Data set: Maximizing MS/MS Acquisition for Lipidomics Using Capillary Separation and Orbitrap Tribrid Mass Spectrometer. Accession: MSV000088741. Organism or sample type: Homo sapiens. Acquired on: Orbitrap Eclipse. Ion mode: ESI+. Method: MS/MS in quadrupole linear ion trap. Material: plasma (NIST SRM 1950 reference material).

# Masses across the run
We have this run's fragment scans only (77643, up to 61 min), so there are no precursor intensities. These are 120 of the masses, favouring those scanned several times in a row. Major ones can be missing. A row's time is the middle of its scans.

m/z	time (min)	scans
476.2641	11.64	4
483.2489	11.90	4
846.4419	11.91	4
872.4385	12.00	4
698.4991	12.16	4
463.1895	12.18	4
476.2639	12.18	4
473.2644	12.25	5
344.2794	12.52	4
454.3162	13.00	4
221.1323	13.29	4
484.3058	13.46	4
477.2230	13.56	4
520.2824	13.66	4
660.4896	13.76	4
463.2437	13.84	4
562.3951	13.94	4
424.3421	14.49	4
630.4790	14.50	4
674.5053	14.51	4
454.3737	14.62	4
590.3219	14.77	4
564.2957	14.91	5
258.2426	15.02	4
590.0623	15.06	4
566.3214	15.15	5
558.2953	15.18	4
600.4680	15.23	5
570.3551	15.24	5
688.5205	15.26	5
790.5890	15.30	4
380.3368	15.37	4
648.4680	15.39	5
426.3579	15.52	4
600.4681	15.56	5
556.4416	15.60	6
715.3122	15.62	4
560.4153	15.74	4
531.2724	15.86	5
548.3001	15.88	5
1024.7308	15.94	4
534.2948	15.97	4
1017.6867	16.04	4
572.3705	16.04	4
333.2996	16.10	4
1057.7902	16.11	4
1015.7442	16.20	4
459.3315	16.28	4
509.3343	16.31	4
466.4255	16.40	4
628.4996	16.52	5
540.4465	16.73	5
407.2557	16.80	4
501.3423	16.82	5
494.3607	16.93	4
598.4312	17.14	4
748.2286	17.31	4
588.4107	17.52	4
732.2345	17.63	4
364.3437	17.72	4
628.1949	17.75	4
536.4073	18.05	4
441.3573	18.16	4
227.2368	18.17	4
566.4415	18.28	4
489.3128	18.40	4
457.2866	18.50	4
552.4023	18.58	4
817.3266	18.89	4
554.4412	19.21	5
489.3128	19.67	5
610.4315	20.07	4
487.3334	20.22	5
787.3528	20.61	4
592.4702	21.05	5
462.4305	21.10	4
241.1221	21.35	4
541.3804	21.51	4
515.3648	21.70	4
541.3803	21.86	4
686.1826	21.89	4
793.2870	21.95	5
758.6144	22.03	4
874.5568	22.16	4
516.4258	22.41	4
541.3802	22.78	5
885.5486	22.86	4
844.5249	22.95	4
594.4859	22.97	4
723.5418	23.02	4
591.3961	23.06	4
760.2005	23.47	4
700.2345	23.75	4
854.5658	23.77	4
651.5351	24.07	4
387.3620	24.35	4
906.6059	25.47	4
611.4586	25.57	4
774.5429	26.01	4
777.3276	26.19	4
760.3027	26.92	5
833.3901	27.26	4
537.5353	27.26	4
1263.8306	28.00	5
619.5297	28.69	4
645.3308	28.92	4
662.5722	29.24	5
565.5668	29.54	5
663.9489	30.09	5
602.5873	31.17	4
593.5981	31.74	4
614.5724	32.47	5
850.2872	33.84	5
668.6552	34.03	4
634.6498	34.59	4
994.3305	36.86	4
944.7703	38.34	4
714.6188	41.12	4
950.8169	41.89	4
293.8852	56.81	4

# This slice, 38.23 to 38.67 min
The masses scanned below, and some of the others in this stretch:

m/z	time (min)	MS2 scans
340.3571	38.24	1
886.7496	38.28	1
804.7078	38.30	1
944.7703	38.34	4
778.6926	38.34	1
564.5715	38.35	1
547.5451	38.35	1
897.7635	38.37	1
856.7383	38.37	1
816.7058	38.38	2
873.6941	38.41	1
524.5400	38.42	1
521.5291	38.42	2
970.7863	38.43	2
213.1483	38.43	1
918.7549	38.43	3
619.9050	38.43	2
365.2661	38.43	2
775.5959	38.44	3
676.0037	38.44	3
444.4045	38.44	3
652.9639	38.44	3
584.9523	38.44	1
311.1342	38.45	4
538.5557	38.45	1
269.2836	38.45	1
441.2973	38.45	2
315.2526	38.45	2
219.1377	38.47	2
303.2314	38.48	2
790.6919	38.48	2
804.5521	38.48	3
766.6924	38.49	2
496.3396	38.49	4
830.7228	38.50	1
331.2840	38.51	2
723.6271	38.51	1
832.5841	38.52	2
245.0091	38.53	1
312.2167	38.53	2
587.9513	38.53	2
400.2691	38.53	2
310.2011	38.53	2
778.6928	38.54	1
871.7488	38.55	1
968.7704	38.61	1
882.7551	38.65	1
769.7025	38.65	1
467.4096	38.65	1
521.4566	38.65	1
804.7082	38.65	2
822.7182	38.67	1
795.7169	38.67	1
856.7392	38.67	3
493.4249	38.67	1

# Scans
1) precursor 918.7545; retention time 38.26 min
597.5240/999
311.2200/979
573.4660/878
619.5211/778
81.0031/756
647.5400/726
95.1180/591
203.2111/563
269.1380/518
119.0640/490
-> Composition C59H100NO6+; not identified further. Some main peaks are unassigned, so the spectrum may be mixed.

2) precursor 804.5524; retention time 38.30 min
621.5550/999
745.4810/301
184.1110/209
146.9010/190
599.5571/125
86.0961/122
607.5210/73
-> A weak lead: PC O-36:5;O, C44H80NO8P, [M+Na]+. (p = 0.57).
Peak formulas, by exact mass: 86.0961 = C5H12N+; 184.1110 = C13H14N+; 599.5571 = C37H75O5+

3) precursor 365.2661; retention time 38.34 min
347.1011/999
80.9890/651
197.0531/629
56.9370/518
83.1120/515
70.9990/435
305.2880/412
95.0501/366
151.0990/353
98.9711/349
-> No formula scored well. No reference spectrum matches.

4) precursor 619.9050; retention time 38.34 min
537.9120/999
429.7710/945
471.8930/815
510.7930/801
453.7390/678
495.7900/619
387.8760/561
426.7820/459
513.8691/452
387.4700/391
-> Likely inorganic or metal-containing ion. (p = 0.65)

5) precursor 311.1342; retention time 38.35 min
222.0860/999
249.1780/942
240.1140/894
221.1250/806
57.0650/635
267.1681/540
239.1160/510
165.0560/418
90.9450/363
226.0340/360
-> Likely siloxane background ion. This scan alone may not settle the call. (p = 0.93)

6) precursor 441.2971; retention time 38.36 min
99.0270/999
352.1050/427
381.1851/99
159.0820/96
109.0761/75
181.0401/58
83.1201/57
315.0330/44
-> Ion formula probably C23H41N2O6+. This ion alone may not settle the call. Some main peaks are unassigned, so the spectrum may be mixed.

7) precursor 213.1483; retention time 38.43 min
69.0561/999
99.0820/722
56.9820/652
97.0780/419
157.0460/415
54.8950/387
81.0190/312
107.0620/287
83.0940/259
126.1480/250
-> No formula scored well. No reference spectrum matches.

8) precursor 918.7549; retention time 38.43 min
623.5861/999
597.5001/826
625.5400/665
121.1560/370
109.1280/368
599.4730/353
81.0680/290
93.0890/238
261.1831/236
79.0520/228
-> Composition C59H100NO6+; not identified further.

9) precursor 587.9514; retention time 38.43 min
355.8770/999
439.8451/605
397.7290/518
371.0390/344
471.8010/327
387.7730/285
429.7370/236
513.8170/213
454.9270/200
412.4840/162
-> Likely inorganic or metal-containing ion. (p = 0.65)

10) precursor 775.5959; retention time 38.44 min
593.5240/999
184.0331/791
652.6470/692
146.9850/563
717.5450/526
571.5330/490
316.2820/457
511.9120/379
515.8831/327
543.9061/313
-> Probably PC 34:2, C42H80NO8P, as [M+NH4]+.

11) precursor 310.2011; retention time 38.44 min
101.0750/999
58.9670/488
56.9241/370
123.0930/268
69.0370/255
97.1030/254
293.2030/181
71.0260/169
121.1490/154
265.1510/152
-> Ion formula probably C17H28NO4+. Some main peaks are unassigned, so the spectrum may be mixed.

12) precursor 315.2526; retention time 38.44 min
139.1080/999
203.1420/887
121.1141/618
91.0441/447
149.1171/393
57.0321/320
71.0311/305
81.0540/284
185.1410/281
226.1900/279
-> Ion formula probably C18H35O4+. This scan alone may not settle the call. Some main peaks are unassigned, so the spectrum may be mixed.

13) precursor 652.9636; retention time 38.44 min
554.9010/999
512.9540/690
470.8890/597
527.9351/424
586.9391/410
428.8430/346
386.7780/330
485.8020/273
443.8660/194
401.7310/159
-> Likely inorganic or metal-containing ion. (p = 0.65)

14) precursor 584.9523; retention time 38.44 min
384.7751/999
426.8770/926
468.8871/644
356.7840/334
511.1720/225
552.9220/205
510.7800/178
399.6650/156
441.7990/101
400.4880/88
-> Likely inorganic or metal-containing ion. (p = 0.65)

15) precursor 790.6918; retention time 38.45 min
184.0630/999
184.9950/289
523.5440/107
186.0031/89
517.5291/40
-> Ion formula probably C49H92NO6+. Some main peaks are unassigned, so the spectrum may be mixed.

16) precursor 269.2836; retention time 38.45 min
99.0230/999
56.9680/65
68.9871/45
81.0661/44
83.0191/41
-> Tentative formulas, best first: C18H37O+, score 0.10. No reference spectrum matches.

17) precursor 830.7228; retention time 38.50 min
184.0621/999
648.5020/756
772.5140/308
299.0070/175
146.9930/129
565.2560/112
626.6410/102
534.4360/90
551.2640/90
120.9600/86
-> Ion formula probably C52H96NO6+. Some main peaks are unassigned, so the spectrum may be mixed.

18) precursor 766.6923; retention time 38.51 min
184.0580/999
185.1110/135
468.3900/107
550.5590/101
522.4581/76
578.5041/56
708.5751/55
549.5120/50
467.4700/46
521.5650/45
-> Ion formula probably C47H92NO6+. Some main peaks are unassigned, so the spectrum may be mixed.

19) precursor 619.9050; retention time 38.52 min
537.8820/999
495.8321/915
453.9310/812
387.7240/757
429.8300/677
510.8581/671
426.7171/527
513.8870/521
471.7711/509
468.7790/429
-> Likely inorganic or metal-containing ion. (p = 0.65)

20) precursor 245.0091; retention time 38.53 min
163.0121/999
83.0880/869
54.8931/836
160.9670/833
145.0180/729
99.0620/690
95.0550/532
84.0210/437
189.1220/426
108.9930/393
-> No formula scored well. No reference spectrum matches.

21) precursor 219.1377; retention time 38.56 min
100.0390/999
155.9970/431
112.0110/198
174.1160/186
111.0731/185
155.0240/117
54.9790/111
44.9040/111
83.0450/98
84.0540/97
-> Losses from the precursor: CH3NO to 174.1160. No formula scored well. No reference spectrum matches.

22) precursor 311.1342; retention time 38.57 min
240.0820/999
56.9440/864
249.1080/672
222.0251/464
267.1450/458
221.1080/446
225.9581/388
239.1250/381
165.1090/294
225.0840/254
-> Likely siloxane background ion. This scan alone may not settle the call. (p = 0.93)

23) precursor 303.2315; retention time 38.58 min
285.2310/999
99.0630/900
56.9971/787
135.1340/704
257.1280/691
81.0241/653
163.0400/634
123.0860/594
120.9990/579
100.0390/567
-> Ion formula probably C20H31O2+. Some main peaks are unassigned, so the spectrum may be mixed.

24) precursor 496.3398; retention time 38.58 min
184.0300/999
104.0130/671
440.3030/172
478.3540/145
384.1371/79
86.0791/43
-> Ion formula probably C24H51NO7P+.

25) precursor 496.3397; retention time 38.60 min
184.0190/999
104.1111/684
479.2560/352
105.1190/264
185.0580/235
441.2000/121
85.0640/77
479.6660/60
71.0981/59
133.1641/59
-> Ion formula probably C24H51NO7P+. Some main peaks are unassigned, so the spectrum may be mixed.

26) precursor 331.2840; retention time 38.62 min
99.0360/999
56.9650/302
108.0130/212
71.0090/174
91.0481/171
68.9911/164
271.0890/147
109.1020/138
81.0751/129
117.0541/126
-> No formula scored well. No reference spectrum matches.

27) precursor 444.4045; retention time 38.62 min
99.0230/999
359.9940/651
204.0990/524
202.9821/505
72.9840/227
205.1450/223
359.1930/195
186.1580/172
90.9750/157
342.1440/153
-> Ion formula probably C26H54NO4+. Some main peaks are unassigned, so the spectrum may be mixed.

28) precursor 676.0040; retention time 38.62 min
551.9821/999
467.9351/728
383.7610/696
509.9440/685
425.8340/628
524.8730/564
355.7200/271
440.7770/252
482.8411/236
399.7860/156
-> Likely inorganic or metal-containing ion. (p = 0.65)

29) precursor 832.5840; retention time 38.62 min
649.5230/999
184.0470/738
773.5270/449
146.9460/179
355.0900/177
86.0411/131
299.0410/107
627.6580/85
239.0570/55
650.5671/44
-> Ion formula probably C46H84NNaO8P+.

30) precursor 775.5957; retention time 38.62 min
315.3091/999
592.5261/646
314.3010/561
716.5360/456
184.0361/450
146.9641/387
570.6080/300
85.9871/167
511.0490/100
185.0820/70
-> Ion formula probably C42H84N2O8P+.

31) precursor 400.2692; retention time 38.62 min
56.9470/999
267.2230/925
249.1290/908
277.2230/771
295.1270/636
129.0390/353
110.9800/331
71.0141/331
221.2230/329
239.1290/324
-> Ion formula probably C21H38NO6+. This scan alone may not settle the call. Some main peaks are unassigned, so the spectrum may be mixed.

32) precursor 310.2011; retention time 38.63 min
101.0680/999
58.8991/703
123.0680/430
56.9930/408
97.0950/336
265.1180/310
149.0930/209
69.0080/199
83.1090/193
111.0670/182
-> Ion formula probably C17H28NO4+. Some main peaks are unassigned, so the spectrum may be mixed.

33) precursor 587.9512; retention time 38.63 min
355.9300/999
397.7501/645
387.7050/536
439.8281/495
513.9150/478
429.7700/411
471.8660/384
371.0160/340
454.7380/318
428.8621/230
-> Likely inorganic or metal-containing ion. (p = 0.65)

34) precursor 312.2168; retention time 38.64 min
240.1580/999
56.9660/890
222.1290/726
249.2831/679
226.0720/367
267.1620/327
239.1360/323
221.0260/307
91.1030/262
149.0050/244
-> Ion formula probably C17H30NO4+. Some main peaks are unassigned, so the spectrum may be mixed.

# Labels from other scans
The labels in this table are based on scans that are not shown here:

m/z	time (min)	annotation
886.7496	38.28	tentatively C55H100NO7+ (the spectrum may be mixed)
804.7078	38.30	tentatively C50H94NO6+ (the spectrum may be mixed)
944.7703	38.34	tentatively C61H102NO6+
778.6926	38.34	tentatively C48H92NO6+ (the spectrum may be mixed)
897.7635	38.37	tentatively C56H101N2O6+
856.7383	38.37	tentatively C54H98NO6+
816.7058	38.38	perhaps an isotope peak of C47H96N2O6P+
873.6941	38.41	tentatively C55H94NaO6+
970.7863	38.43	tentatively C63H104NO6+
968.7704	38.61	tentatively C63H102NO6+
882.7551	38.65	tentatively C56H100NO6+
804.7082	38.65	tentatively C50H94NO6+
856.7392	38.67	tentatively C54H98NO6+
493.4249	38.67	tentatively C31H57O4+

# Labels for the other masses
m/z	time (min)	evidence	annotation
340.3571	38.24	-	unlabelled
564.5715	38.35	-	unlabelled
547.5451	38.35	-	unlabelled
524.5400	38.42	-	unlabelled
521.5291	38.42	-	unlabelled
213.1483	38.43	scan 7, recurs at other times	unlabelled (perhaps background, or a peak's tail)
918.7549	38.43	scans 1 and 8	probably C59H100NO6+ (the spectrum may be mixed)
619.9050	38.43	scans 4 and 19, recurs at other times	probably an inorganic or metal-containing ion (perhaps background, or a peak's tail)
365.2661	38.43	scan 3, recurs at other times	unlabelled (perhaps background, or a peak's tail)
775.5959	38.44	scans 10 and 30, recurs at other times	likely PC 34:2, C42H80NO8P [M+NH4]+ (perhaps background, or a peak's tail)
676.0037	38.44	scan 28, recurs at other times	probably an inorganic or metal-containing ion (perhaps background, or a peak's tail)
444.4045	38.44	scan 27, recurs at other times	tentatively C26H54NO4+ (the spectrum may be mixed) (perhaps background, or a peak's tail)
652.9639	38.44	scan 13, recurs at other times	probably an inorganic or metal-containing ion (perhaps background, or a peak's tail)
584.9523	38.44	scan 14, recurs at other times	probably an inorganic or metal-containing ion (perhaps background, or a peak's tail)
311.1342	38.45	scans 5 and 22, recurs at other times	probably a siloxane background ion (perhaps background, or a peak's tail)
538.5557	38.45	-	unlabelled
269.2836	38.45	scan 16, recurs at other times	unlabelled (perhaps background, or a peak's tail)
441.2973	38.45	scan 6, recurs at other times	tentatively C23H41N2O6+ (the spectrum may be mixed) (perhaps background, or a peak's tail)
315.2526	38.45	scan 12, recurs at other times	tentatively C18H35O4+ (the spectrum may be mixed) (perhaps background, or a peak's tail)
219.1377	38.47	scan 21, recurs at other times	unlabelled (perhaps background, or a peak's tail)
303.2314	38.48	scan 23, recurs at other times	tentatively C20H31O2+ (the spectrum may be mixed) (perhaps background, or a peak's tail)
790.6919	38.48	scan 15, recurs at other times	tentatively C49H92NO6+ (the spectrum may be mixed) (perhaps background, or a peak's tail)
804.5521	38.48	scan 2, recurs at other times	tentatively PC O-36:5;O, C44H80NO8P [M+Na]+ (perhaps background, or a peak's tail)
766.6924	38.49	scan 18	tentatively C47H92NO6+ (the spectrum may be mixed)
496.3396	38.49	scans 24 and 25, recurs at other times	tentatively C24H51NO7P+ (perhaps background, or a peak's tail)
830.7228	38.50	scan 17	tentatively C52H96NO6+ (the spectrum may be mixed)
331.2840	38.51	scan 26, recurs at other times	unlabelled (perhaps background, or a peak's tail)
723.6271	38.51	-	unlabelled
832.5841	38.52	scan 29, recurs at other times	tentatively C46H84NNaO8P+ (perhaps background, or a peak's tail)
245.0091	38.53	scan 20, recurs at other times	unlabelled (perhaps background, or a peak's tail)
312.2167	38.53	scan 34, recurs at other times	tentatively C17H30NO4+ (the spectrum may be mixed) (perhaps background, or a peak's tail)
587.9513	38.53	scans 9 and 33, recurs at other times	probably an inorganic or metal-containing ion (perhaps background, or a peak's tail)
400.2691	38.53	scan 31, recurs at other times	tentatively C21H38NO6+ (the spectrum may be mixed) (perhaps background, or a peak's tail)
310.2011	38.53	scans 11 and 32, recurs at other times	tentatively C17H28NO4+ (the spectrum may be mixed) (perhaps background, or a peak's tail)
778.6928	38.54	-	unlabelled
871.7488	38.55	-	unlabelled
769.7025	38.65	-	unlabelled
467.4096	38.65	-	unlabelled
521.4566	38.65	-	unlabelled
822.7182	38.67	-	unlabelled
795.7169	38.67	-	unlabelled